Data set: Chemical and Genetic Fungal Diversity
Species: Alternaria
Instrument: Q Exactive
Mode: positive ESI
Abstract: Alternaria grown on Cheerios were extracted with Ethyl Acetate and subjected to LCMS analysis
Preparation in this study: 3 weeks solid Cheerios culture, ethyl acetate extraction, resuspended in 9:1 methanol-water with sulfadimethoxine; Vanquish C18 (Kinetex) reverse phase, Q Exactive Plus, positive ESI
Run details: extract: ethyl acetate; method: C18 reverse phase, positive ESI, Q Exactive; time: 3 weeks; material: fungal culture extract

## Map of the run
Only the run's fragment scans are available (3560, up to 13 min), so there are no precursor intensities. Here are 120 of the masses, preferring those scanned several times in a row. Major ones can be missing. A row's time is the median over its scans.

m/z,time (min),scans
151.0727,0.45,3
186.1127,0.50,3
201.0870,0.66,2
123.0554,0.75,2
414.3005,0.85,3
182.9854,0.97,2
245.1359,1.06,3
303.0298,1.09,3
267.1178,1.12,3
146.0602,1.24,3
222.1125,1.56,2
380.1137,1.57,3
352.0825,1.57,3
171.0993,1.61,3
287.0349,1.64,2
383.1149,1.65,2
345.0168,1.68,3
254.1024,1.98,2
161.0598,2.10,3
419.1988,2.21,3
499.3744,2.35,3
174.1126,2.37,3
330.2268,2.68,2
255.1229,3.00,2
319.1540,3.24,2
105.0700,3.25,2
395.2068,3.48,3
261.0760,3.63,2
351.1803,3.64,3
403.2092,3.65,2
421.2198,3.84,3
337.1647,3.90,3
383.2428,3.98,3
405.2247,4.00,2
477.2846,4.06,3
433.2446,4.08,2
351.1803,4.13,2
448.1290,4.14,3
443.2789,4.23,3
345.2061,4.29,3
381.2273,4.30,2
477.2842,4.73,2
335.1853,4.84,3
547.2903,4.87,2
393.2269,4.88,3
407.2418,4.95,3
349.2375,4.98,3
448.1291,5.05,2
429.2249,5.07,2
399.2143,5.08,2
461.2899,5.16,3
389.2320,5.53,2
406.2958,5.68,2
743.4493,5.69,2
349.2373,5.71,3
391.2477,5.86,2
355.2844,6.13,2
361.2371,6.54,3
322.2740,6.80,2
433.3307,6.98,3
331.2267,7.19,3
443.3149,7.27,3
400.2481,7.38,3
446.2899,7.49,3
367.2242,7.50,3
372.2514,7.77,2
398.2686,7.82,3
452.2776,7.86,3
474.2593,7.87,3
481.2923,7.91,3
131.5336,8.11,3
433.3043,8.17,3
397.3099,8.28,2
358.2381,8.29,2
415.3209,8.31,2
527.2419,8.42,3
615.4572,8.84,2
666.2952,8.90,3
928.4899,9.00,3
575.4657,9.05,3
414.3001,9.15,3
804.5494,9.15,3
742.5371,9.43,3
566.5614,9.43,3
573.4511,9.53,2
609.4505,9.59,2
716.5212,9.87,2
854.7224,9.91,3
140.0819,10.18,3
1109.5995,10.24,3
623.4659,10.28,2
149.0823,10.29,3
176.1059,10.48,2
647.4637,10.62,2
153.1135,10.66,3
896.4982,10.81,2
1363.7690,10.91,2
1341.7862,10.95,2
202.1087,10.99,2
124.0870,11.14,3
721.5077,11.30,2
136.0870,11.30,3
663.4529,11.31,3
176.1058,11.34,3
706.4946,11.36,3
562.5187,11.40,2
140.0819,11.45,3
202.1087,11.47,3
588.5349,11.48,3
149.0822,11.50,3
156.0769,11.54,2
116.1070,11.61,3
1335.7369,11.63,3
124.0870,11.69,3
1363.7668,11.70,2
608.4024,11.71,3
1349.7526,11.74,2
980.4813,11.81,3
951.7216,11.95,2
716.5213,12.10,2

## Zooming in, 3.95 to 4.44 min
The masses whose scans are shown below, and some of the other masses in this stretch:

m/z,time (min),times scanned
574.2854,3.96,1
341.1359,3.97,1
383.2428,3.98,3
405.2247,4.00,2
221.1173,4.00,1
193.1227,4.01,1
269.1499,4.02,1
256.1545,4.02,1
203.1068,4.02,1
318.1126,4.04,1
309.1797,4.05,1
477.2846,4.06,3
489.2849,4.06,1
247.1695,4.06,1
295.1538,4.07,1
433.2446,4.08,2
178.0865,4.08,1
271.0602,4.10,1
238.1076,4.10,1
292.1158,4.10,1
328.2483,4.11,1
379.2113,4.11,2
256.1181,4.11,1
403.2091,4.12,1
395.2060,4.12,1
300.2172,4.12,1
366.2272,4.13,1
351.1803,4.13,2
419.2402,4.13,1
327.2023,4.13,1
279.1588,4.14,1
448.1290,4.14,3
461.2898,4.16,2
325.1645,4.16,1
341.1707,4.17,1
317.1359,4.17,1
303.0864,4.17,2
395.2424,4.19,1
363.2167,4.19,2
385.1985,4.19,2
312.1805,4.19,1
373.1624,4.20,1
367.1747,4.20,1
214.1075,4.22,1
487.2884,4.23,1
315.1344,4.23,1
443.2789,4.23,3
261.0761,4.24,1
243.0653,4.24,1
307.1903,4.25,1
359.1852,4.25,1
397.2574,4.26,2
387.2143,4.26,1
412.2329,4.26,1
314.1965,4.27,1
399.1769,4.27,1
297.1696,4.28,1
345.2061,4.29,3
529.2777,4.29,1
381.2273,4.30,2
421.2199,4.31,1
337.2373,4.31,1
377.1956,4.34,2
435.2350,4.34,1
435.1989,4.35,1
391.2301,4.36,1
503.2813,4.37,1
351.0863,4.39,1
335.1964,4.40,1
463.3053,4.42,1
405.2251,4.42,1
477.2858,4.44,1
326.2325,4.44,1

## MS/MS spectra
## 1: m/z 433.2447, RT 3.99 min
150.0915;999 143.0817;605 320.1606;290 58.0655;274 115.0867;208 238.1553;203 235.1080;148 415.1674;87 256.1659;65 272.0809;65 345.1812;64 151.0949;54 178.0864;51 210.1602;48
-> Likely formula C22H32N4O5 ([M+H]+, ion C22H33N4O5+). (p = 0.99). Likely class: Carboxylic acids and derivatives.
Assigned peaks:
58.0655 = C3H8N+
115.0867 = C5H11N2O+
143.0817 = C6H11N2O2+
150.0915 = C9H12NO+
178.0864 = C10H12NO2+
210.1602 = C11H20N3O+
235.1080 = C12H15N2O3+
238.1553 = C12H20N3O2+
256.1659 = C12H22N3O3+
320.1606 = C16H22N3O4+
345.1812 = C19H25N2O4+ (loss of C3H8N2O)
Structure candidates for C22H32N4O5 [M+H]+, most likely first:
CC(C)CC1NC(=O)C(C)N(C)C(=O)CNC(=O)C(C(O)c2ccccc2)N(C)C1=O, p=0.06
CC(C)CC1NC(=O)C(C)N(C)C(=O)CNC(=O)C(Cc2ccc(O)cc2)N(C)C1=O (in silico), p=0.04
something else, p=0.90

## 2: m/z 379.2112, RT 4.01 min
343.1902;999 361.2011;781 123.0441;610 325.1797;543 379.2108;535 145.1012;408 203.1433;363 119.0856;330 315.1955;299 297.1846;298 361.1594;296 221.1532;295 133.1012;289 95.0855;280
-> Formula only (level 4): ion C21H31O6+; adduct uncertain.
Assigned peaks:
95.0855 = C7H11+
119.0856 = C9H11+
123.0441 = C7H7O2+
133.1012 = C10H13+
145.1012 = C11H13+
203.1433 = C14H19O+
221.1532 = C14H21O2+
297.1846 = C20H25O2+
315.1955 = C20H27O3+ (loss of CH2O2 + H2O)
325.1797 = C21H25O3+ (loss of 3 H2O)
343.1902 = C21H27O4+ (loss of 2 H2O)
361.2011 = C21H29O5+ (loss of H2O)
379.2108 = C21H31O6+ (precursor)

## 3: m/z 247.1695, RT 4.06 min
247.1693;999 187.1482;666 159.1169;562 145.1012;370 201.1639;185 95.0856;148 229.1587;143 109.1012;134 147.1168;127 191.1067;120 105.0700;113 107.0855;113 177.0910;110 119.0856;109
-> The ion is C16H23O2+. (p = 1.00).
Assigned peaks:
95.0856 = C7H11+
105.0700 = C8H9+
107.0855 = C8H11+
109.1012 = C8H13+
119.0856 = C9H11+
145.1012 = C11H13+
147.1168 = C11H15+
159.1169 = C12H15+ (loss of C4H8O2)
177.0910 = C11H13O2+ (loss of C5H10)
187.1482 = C14H19+ (loss of C2H4O2)
191.1067 = C12H15O2+ (loss of C4H8)
201.1639 = C15H21+ (loss of CH2O2)
229.1587 = C16H21O+ (loss of H2O)
247.1693 = C16H23O2+ (precursor)

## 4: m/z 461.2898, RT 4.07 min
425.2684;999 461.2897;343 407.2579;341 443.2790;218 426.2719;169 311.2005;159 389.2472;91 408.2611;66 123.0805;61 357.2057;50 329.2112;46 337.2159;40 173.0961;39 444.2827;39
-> The ion is C27H41O6+. (p = 0.98). Likely class: Steroids and steroid derivatives.
Assigned peaks:
123.0805 = C8H11O+
311.2005 = C21H27O2+
329.2112 = C21H29O3+
357.2057 = C22H29O4+
389.2472 = C27H33O2+
407.2579 = C27H35O3+ (loss of 3 H2O)
425.2684 = C27H37O4+ (loss of 2 H2O)
443.2790 = C27H39O5+ (loss of H2O)
461.2897 = C27H41O6+ (precursor)

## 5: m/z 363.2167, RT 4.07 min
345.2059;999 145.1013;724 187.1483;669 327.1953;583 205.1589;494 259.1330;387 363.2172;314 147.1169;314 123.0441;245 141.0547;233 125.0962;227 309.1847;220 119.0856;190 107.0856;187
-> The ion is C21H31O5+. (p = 1.00).
Assigned peaks:
107.0856 = C8H11+
119.0856 = C9H11+
123.0441 = C7H7O2+
125.0962 = C8H13O+
141.0547 = C7H9O3+
145.1013 = C11H13+
147.1169 = C11H15+
187.1483 = C14H19+
205.1589 = C14H21O+
259.1330 = C16H19O3+
309.1847 = C21H25O2+ (loss of 3 H2O)
327.1953 = C21H27O3+ (loss of 2 H2O)
345.2059 = C21H29O4+ (loss of H2O)
363.2172 = C21H31O5+ (precursor)

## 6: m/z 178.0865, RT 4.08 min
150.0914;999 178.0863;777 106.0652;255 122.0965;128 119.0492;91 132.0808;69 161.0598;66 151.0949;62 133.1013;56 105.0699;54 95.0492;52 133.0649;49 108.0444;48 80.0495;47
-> The ion is C10H12NO2+. May be an in-source fragment. (p = 1.00).
Assigned peaks:
80.0495 = C5H6N+ (loss of C5H6O2)
95.0492 = C6H7O+ (loss of C4H5NO)
105.0699 = C8H9+ (loss of C2H3NO2)
106.0652 = C7H8N+ (loss of C3H4O2)
108.0444 = C6H6NO+ (loss of C4H6O)
119.0492 = C8H7O+ (loss of C2H5NO)
122.0965 = C8H12N+ (loss of C2O2)
132.0808 = C9H10N+ (loss of CH2O2)
133.0649 = C9H9O+ (loss of CH3NO)
150.0914 = C9H12NO+ (loss of CO)
161.0598 = C10H9O2+ (loss of NH3)
178.0863 = C10H12NO2+ (precursor)

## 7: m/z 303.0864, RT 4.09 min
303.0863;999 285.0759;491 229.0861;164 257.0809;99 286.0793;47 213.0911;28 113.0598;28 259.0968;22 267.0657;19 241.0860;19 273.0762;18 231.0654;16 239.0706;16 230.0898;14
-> Likely formula C16H14O6 ([M+H]+, ion C16H15O6+). (p = 0.94).
Assigned peaks:
113.0598 = C6H9O2+
213.0911 = C14H13O2+ (loss of C2H2O4)
229.0861 = C14H13O3+ (loss of C2H2O3)
257.0809 = C15H13O4+ (loss of CH2O2)
259.0968 = C15H15O4+ (loss of CO2)
285.0759 = C16H13O5+ (loss of H2O)
303.0863 = C16H15O6+ (precursor)

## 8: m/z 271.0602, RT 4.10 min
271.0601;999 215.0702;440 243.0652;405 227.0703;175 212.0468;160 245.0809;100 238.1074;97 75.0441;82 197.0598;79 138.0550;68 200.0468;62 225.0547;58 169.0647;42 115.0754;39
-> The ion is C15H11O5+. (p = 1.00).
Assigned peaks:
169.0647 = C12H9O+
197.0598 = C13H9O2+ (loss of C2H2O3)
200.0468 = C12H8O3+•
212.0468 = C13H8O3+•
215.0702 = C13H11O3+ (loss of C2O2)
225.0547 = C14H9O3+ (loss of CH2O2)
227.0703 = C14H11O3+ (loss of CO2)
243.0652 = C14H11O4+ (loss of CO)
271.0601 = C15H11O5+ (precursor)

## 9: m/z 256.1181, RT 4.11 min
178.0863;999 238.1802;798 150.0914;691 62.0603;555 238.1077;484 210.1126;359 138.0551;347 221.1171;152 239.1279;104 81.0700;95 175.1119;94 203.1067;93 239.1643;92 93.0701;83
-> Likely formula C12H17NO5 ([M+H]+, ion C12H18NO5+). (p = 0.92).
Assigned peaks:
62.0603 = C2H8NO+
81.0700 = C6H9+
93.0701 = C7H9+
138.0551 = C7H8NO2+
150.0914 = C9H12NO+
178.0863 = C10H12NO2+ (loss of C2H6O3)
210.1126 = C11H16NO3+ (loss of CH2O2)
238.1077 = C12H16NO4+ (loss of H2O)

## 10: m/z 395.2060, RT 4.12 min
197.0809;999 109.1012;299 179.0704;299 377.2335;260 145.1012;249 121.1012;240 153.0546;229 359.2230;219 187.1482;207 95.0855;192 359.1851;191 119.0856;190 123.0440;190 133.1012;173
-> Tentative composition C21H31O7+. (p = 0.61).
Assigned peaks:
95.0855 = C7H11+
109.1012 = C8H13+
119.0856 = C9H11+
123.0440 = C7H7O2+
133.1012 = C10H13+
145.1012 = C11H13+
153.0546 = C8H9O3+
179.0704 = C10H11O3+
187.1482 = C14H19+
197.0809 = C10H13O4+
359.1851 = C21H27O5+ (loss of 2 H2O)

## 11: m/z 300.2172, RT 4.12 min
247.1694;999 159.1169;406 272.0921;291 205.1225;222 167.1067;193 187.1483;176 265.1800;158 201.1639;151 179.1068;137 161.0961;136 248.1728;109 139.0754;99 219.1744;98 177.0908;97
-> Likely formula C16H26O4 ([M+NH4]+, ion C16H30NO4+). (p = 0.98).
Assigned peaks:
139.0754 = C8H11O2+
159.1169 = C12H15+
161.0961 = C11H13O+
167.1067 = C10H15O2+
187.1483 = C14H19+
201.1639 = C15H21+
205.1225 = C13H17O2+
219.1744 = C15H23O+
247.1694 = C16H23O2+ (loss of 2 H2O + NH3)
265.1800 = C16H25O3+ (loss of H2O + NH3)
Structure candidates for C16H26O4 [M+NH4]+, most likely first:
CC12CCC3C(C)(C)C(O)CC(O)C3(C)C1CC(=O)O2, p=0.11
CC12CC(O)C3C(C)(C)C(O)CCC3(C)C1CC(=O)O2, p=0.06
something else, p=0.83

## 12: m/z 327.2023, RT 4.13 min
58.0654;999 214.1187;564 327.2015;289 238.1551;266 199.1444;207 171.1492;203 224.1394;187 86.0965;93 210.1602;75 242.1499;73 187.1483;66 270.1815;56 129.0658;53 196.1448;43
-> Likely formula C15H26N4O4 ([M+H]+, ion C15H27N4O4+). (p = 0.99). Likely class: Carboxylic acids and derivatives.
Assigned peaks:
58.0654 = C3H8N+
86.0965 = C5H12N+
129.0658 = C5H9N2O2+
171.1492 = C9H19N2O+
196.1448 = C10H18N3O+
199.1444 = C10H19N2O2+
210.1602 = C11H20N3O+
214.1187 = C9H16N3O3+
224.1394 = C11H18N3O2+
238.1551 = C12H20N3O2+ (loss of C3H7NO2)
242.1499 = C11H20N3O3+ (loss of C4H7NO)
270.1815 = C13H24N3O3+ (loss of C2H3NO)
327.2015 = C15H27N4O4+ (precursor)

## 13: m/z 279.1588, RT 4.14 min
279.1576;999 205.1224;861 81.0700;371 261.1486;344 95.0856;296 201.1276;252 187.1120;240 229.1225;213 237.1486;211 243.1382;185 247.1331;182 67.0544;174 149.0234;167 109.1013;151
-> The ion is C16H23O4+. (p = 0.99).
Assigned peaks:
67.0544 = C5H7+
81.0700 = C6H9+
95.0856 = C7H11+
109.1013 = C8H13+
149.0234 = C8H5O3+
187.1120 = C13H15O+ (loss of C3H8O3)
201.1276 = C14H17O+ (loss of C2H6O3)
205.1224 = C13H17O2+ (loss of C3H6O2)
229.1225 = C15H17O2+
237.1486 = C14H21O3+ (loss of C2H2O)
243.1382 = C16H19O2+ (loss of 2 H2O)
247.1331 = C15H19O3+ (loss of CH4O)
261.1486 = C16H21O3+ (loss of H2O)
279.1576 = C16H23O4+ (precursor)

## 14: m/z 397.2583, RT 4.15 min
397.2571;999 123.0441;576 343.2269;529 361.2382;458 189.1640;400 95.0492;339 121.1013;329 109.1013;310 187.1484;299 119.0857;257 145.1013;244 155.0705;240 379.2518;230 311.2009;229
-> Likely formula C22H36O6 ([M+H]+, ion C22H37O6+). (p = 0.97). Likely class: Prenol lipids.
Assigned peaks:
95.0492 = C6H7O+
109.1013 = C8H13+
119.0857 = C9H11+
123.0441 = C7H7O2+
145.1013 = C11H13+
155.0705 = C8H11O3+
187.1484 = C14H19+
189.1640 = C14H21+
311.2009 = C21H27O2+
343.2269 = C22H31O3+ (loss of 3 H2O)
361.2382 = C22H33O4+ (loss of 2 H2O)
397.2571 = C22H37O6+ (precursor)
Structure candidates for C22H36O6 [M+H]+, most likely first:
BCA 7, COC1CCC(=O)C(CC2C(C(C)CCC(O)C(C)(C)O)=CCC2(C)O)=C1O, p=0.24
COC1CC(O)C2=C(CC3C(C(C)CCC(O)C(C)(C)O)=CCC3(C)O2)C1O (in silico), p=0.03
something else, p=0.73

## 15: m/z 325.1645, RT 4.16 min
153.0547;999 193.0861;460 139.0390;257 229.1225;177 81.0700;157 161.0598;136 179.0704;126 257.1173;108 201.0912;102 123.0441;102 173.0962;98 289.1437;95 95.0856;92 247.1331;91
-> Likely formula C17H24O6 ([M+H]+, ion C17H25O6+). (p = 0.83).
Assigned peaks:
81.0700 = C6H9+
95.0856 = C7H11+
123.0441 = C7H7O2+
139.0390 = C7H7O3+
153.0547 = C8H9O3+
161.0598 = C10H9O2+
173.0962 = C12H13O+
179.0704 = C10H11O3+
193.0861 = C11H13O3+
229.1225 = C15H17O2+
247.1331 = C15H19O3+ (loss of C2H6O3)
257.1173 = C16H17O3+
289.1437 = C17H21O4+ (loss of 2 H2O)

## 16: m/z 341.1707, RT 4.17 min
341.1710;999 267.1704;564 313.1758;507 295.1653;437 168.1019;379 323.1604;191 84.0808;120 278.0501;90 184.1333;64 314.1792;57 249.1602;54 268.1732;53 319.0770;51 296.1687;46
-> Likely formula C16H24N2O6 ([M+H]+, ion C16H25N2O6+). (p = 0.85).
Assigned peaks:
84.0808 = C5H10N+
168.1019 = C9H14NO2+
184.1333 = C10H18NO2+
249.1602 = C14H21N2O2+ (loss of C2H4O4)
267.1704 = C14H23N2O3+ (loss of C2H2O3)
295.1653 = C15H23N2O4+ (loss of CH2O2)
313.1758 = C15H25N2O5+ (loss of CO)
323.1604 = C16H23N2O5+ (loss of H2O)
341.1710 = C16H25N2O6+ (precursor)

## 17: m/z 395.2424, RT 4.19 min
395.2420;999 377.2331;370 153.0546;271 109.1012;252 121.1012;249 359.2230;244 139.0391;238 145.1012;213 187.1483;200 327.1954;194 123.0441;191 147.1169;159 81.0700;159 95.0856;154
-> The ion is C22H35O6+. (p = 0.99). Likely class: Prenol lipids.
Assigned peaks:
81.0700 = C6H9+
95.0856 = C7H11+
109.1012 = C8H13+
123.0441 = C7H7O2+
139.0391 = C7H7O3+
145.1012 = C11H13+
147.1169 = C11H15+
153.0546 = C8H9O3+
187.1483 = C14H19+
327.1954 = C21H27O3+
359.2230 = C22H31O4+ (loss of 2 H2O)
377.2331 = C22H33O5+ (loss of H2O)
395.2420 = C22H35O6+ (precursor)

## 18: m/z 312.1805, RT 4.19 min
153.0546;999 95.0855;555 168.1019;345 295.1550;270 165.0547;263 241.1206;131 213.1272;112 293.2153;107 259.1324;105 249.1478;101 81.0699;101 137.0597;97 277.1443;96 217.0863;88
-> The ion is C16H26NO5+. (p = 1.00).
Assigned peaks:
81.0699 = C6H9+
95.0855 = C7H11+
137.0597 = C8H9O2+
153.0546 = C8H9O3+
165.0547 = C9H9O3+
168.1019 = C9H14NO2+
213.1272 = C15H17O+
217.0863 = C13H13O3+
249.1478 = C15H21O3+ (loss of CH5NO2)
259.1324 = C16H19O3+ (loss of 2 H2O + NH3)
277.1443 = C16H21O4+ (loss of H2O + NH3)
295.1550 = C16H23O5+ (loss of NH3)

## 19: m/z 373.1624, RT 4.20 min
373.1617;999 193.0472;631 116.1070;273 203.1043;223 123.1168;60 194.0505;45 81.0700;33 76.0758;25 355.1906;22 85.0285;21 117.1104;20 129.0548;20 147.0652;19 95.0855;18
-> Likely formula C19H26O6 ([M+Na]+, ion C19H26NaO6+). (p = 0.93).
Assigned peaks:
81.0700 = C6H9+
123.1168 = C9H15+
193.0472 = C8H10NaO4+
203.1043 = C11H16NaO2+
373.1617 = C19H26NaO6+ (precursor)

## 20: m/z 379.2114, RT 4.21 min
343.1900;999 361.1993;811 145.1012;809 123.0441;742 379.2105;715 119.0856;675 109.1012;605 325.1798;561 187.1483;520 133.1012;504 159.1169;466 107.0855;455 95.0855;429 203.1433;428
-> Likely formula C21H30O6 ([M+H]+, ion C21H31O6+). (p = 0.91).
Assigned peaks:
95.0855 = C7H11+
107.0855 = C8H11+
109.1012 = C8H13+
119.0856 = C9H11+
123.0441 = C7H7O2+
133.1012 = C10H13+
145.1012 = C11H13+
159.1169 = C12H15+
187.1483 = C14H19+
203.1433 = C14H19O+
325.1798 = C21H25O3+ (loss of 3 H2O)
343.1900 = C21H27O4+ (loss of 2 H2O)
379.2105 = C21H31O6+ (precursor)

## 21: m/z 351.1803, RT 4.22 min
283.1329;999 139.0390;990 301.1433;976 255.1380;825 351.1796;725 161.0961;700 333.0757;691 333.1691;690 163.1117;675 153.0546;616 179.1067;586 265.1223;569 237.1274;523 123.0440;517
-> Appears at about the same time as scan 19, and the two masses fit one molecule, C19H26O6, as [M+Na]+ there and [M+H]+ here. So this ion is probably C19H27O6+.
Assigned peaks:
123.0440 = C7H7O2+
139.0390 = C7H7O3+
153.0546 = C8H9O3+
161.0961 = C11H13O+
163.1117 = C11H15O+
179.1067 = C11H15O2+
237.1274 = C17H17O+
255.1380 = C17H19O2+
265.1223 = C18H17O2+
283.1329 = C18H19O3+
301.1433 = C18H21O4+
333.1691 = C19H25O5+ (loss of H2O)
351.1796 = C19H27O6+ (precursor)
Structure candidates for C19H26O6 [M+H]+, most likely first:
COC(=O)C(C)=CCCC(C)=CCC1(CC(=O)O)CC(=O)CCC1=O, p=0.07
C=C(CCC(=O)O)C1CCC2(C)OC3=C(CC12)C(=O)C(OC)CC3O (in silico), p=0.03
something else, p=0.90

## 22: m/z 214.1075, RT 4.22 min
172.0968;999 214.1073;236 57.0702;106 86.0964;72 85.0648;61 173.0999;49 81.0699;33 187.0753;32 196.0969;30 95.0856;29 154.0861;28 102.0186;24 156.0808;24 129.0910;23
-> The ion is C10H16NO4+. (p = 1.00).
Assigned peaks:
57.0702 = C4H9+
85.0648 = C5H9O+
86.0964 = C5H12N+
172.0968 = C8H14NO3+ (loss of C2H2O)
214.1073 = C10H16NO4+ (precursor)

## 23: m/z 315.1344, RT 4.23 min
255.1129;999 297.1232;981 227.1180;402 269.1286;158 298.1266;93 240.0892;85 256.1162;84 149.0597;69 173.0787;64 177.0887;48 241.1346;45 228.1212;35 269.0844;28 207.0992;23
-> Likely formula C17H18N2O4 ([M+H]+, ion C17H19N2O4+). (p = 0.96).
Assigned peaks:
149.0597 = C9H9O2+
227.1180 = C14H15N2O+ (loss of C3H4O3)
241.1346 = C15H17N2O+ (loss of C2H2O3)
255.1129 = C15H15N2O2+ (loss of C2H4O2)
269.1286 = C16H17N2O2+ (loss of CH2O2)
297.1232 = C17H17N2O3+ (loss of H2O)

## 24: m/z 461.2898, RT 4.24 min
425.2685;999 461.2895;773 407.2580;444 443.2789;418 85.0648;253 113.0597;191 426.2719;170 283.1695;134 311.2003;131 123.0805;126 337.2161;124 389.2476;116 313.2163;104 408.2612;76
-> The ion is C27H41O6+. (p = 0.98). Likely class: Steroids and steroid derivatives.
Assigned peaks:
85.0648 = C5H9O+
113.0597 = C6H9O2+
123.0805 = C8H11O+
283.1695 = C19H23O2+
311.2003 = C21H27O2+
313.2163 = C21H29O2+
389.2476 = C27H33O2+
407.2580 = C27H35O3+ (loss of 3 H2O)
425.2685 = C27H37O4+ (loss of 2 H2O)
443.2789 = C27H39O5+ (loss of H2O)
461.2895 = C27H41O6+ (precursor)

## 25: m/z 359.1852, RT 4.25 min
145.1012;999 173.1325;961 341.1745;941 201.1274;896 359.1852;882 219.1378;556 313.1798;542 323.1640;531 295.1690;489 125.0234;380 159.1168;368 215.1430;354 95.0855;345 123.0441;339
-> The ion is C21H27O5+. (p = 1.00).
Assigned peaks:
95.0855 = C7H11+
123.0441 = C7H7O2+
125.0234 = C6H5O3+
145.1012 = C11H13+
159.1168 = C12H15+
173.1325 = C13H17+
201.1274 = C14H17O+
215.1430 = C15H19O+
219.1378 = C14H19O2+
295.1690 = C20H23O2+ (loss of CH2O2 + H2O)
313.1798 = C20H25O3+ (loss of CH2O2)
323.1640 = C21H23O3+ (loss of 2 H2O)
341.1745 = C21H25O4+ (loss of H2O)
359.1852 = C21H27O5+ (precursor)

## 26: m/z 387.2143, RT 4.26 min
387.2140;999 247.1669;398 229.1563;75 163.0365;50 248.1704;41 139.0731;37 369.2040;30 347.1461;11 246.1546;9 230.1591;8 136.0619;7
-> Likely formula C21H32O5 ([M+Na]+, ion C21H32NaO5+). (p = 0.95).
Assigned peaks:
139.0731 = C6H12NaO2+
163.0365 = C7H8NaO3+
229.1563 = C14H22NaO+
247.1669 = C14H24NaO2+
369.2040 = C21H30NaO4+ (loss of H2O)
387.2140 = C21H32NaO5+ (precursor)
Structure candidates for C21H32O5 [M+Na]+, most likely first:
Talarolutin B, CC1CC(=O)C2=C(O1)OC1(C)CCC3C(C)(C)C(O)CC(O)C3(C)C1C2, p=0.21
Tricycloalternarene 6a, CC(CCC(O)C(C)(C)O)C1=CCC2(C)OC3=C(CC12)C(=O)CCC3O, p=0.11
Tricycloalternarene E, CC(CO)CCCC(C)C1=CCC2(C)OC3=C(CC12O)C(=O)C(O)CC3, p=0.11
Tricycloalternarene 6b, CC(CCC(O)C(C)(C)O)C1=CCC2(C)OC3=C(CC12)C(=O)C(O)CC3, p=0.08
something else, p=0.49

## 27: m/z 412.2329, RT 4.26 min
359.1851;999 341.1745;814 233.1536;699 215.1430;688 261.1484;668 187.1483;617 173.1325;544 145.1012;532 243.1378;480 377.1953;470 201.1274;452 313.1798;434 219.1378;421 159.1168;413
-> The ion is C21H34NO7+. (p = 0.96).
Assigned peaks:
145.1012 = C11H13+
159.1168 = C12H15+
173.1325 = C13H17+
187.1483 = C14H19+
201.1274 = C14H17O+
215.1430 = C15H19O+
219.1378 = C14H19O2+
233.1536 = C15H21O2+
261.1484 = C16H21O3+
313.1798 = C20H25O3+
341.1745 = C21H25O4+
359.1851 = C21H27O5+ (loss of 2 H2O + NH3)
377.1953 = C21H29O6+ (loss of H2O + NH3)

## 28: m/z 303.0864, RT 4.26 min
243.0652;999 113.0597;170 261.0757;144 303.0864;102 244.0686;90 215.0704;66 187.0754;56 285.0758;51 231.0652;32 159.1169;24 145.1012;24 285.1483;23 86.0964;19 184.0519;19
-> The ion is C16H15O6+. (p = 1.00).
Assigned peaks:
113.0597 = C6H9O2+
187.0754 = C12H11O2+
215.0704 = C13H11O3+ (loss of C3H4O3)
243.0652 = C14H11O4+ (loss of C2H4O2)
261.0757 = C14H13O5+ (loss of C2H2O)
285.0758 = C16H13O5+ (loss of H2O)
303.0864 = C16H15O6+ (precursor)

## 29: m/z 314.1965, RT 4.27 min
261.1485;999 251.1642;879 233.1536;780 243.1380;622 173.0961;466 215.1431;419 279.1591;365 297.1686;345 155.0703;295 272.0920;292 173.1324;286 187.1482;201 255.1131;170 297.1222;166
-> Likely formula C16H24O5 ([M+NH4]+, ion C16H28NO5+). (p = 0.99).
Assigned peaks:
155.0703 = C8H11O3+
173.1324 = C13H17+
187.1482 = C14H19+
215.1431 = C15H19O+
233.1536 = C15H21O2+
243.1380 = C16H19O2+
251.1642 = C15H23O3+ (loss of CH5NO2)
261.1485 = C16H21O3+ (loss of 2 H2O + NH3)
279.1591 = C16H23O4+ (loss of H2O + NH3)

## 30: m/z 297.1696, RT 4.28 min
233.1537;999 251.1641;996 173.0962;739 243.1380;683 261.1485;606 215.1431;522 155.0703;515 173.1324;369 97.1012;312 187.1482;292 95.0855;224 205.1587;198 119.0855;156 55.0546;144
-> Comes out with scan 29, and the two masses fit one molecule, C16H24O5, as [M+NH4]+ there and [M+H]+ here. That would make the ion C16H25O5+.
Assigned peaks:
55.0546 = C4H7+
95.0855 = C7H11+
97.1012 = C7H13+
119.0855 = C9H11+
155.0703 = C8H11O3+
173.1324 = C13H17+
187.1482 = C14H19+
205.1587 = C14H21O+ (loss of C2H4O4)
215.1431 = C15H19O+
233.1537 = C15H21O2+ (loss of CH2O2 + H2O)
243.1380 = C16H19O2+ (loss of 3 H2O)
251.1641 = C15H23O3+ (loss of CH2O2)
261.1485 = C16H21O3+ (loss of 2 H2O)

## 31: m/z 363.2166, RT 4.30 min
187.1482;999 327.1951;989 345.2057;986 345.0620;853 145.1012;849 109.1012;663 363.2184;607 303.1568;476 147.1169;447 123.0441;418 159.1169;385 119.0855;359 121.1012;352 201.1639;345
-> The ion is C21H31O5+. (p = 1.00).
Assigned peaks:
109.1012 = C8H13+
119.0855 = C9H11+
123.0441 = C7H7O2+
145.1012 = C11H13+
147.1169 = C11H15+
159.1169 = C12H15+
187.1482 = C14H19+
201.1639 = C15H21+
327.1951 = C21H27O3+ (loss of 2 H2O)
345.2057 = C21H29O4+ (loss of H2O)
363.2184 = C21H31O5+ (precursor)

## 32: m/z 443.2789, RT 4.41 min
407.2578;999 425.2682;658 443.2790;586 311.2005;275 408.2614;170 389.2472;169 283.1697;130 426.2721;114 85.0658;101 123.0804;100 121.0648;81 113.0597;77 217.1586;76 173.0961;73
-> The ion is C27H39O5+. (p = 1.00).
Assigned peaks:
85.0658 = C5H9O+
113.0597 = C6H9O2+
121.0648 = C8H9O+
123.0804 = C8H11O+
173.0961 = C12H13O+
217.1586 = C15H21O+
283.1697 = C19H23O2+
311.2005 = C21H27O2+
389.2472 = C27H33O2+ (loss of 3 H2O)
407.2578 = C27H35O3+ (loss of 2 H2O)
425.2682 = C27H37O4+ (loss of H2O)
443.2790 = C27H39O5+ (precursor)

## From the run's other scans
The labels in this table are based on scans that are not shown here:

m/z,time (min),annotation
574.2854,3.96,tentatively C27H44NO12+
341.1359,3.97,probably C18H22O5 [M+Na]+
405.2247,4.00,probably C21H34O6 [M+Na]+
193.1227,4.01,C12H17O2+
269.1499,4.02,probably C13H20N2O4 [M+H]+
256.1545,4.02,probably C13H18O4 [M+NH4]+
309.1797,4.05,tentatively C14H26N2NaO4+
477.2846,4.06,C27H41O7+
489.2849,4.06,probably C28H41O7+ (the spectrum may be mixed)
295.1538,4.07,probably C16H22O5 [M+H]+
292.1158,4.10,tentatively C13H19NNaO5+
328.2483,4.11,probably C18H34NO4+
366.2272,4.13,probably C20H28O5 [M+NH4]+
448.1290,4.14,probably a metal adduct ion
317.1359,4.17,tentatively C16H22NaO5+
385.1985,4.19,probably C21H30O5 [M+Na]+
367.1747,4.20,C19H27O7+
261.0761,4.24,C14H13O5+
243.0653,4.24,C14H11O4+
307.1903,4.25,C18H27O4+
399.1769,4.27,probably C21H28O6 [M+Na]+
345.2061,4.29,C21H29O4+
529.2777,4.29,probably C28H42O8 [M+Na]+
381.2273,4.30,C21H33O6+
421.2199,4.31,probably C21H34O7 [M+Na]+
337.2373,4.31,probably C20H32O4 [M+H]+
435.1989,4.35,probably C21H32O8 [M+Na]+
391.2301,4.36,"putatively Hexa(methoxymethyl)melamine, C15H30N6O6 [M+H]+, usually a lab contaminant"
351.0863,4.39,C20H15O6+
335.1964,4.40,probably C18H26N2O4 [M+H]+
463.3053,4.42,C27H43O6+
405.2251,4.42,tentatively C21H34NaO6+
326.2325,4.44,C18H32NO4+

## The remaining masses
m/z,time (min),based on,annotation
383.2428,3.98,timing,probably [M+H]+ of the molecule that gives 405.2247 (C21H34O6)
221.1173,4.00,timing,probably [M+H-H2O]+ of the molecule that gives 256.1545 (C13H18O4)
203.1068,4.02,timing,probably [M+H-2H2O]+ of the molecule that gives 256.1545 (C13H18O4)
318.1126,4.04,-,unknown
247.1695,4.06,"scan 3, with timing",probably [M+H-2H2O]+ of the molecule that gives 300.2172 (C16H26O4)
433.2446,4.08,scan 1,probably C22H32N4O5 [M+H]+
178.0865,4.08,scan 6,C10H12NO2+
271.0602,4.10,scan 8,C15H11O5+
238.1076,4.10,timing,probably [M+H-H2O]+ of the molecule that gives 256.1181 (C12H17NO5)
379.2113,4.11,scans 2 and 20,probably C21H30O6 [M+H]+
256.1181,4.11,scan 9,probably C12H17NO5 [M+H]+
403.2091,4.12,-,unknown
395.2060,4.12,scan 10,tentatively C21H31O7+
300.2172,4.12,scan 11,probably C16H26O4 [M+NH4]+
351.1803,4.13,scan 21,probably C19H26O6 [M+H]+
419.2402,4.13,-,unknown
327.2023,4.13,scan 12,probably C15H26N4O4 [M+H]+
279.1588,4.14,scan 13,C16H23O4+
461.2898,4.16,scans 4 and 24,C27H41O6+
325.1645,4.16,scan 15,probably C17H24O6 [M+H]+
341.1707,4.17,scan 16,probably C16H24N2O6 [M+H]+
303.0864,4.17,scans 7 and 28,probably C16H14O6 [M+H]+
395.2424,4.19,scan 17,C22H35O6+
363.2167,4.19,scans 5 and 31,C21H31O5+
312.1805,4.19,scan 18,C16H26NO5+
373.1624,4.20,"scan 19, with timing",probably [M+Na]+ of the molecule that gives 351.1803 (C19H26O6)
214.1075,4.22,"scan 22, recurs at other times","C10H16NO4+ (perhaps background, or a peak's tail)"
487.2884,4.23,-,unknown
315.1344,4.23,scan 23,probably C17H18N2O4 [M+H]+
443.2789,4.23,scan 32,C27H39O5+
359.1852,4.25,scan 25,C21H27O5+
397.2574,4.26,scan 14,probably C22H36O6 [M+H]+
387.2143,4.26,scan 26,probably C21H32O5 [M+Na]+
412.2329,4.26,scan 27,C21H34NO7+
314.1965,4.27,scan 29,probably C16H24O5 [M+NH4]+
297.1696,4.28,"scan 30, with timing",probably [M+H]+ of the molecule that gives 314.1965 (C16H24O5)
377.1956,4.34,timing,probably [M+H]+ of the molecule that gives 399.1769 (C21H28O6)
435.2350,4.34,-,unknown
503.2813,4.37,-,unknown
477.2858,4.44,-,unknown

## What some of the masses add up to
- At 4.00 min, 2 masses probably come from one molecule, C21H34O6: 405.2247 [M+Na]+ and 383.2428 [M+H]+.
- At 4.02 min, 3 masses probably come from one molecule, C13H18O4: 256.1545 [M+NH4]+, 221.1173 [M+H-H2O]+ and 203.1068 [M+H-2H2O]+.
- At 4.11 min, 2 masses probably come from one molecule, C12H17NO5: 256.1181 [M+H]+ and 238.1076 [M+H-H2O]+.
- At 4.12 min, 2 masses probably come from one molecule, C16H26O4: 300.2172 [M+NH4]+ and 247.1695 [M+H-2H2O]+.
- At 4.13 min, 2 masses probably come from one molecule, C19H26O6: 351.1803 [M+H]+ and 373.1624 [M+Na]+.
- At 4.27 min, 2 masses probably come from one molecule, C16H24O5: 314.1965 [M+NH4]+ and 297.1696 [M+H]+.
- At 4.27 min, 2 masses probably come from one molecule, C21H28O6: 399.1769 [M+Na]+ and 377.1956 [M+H]+.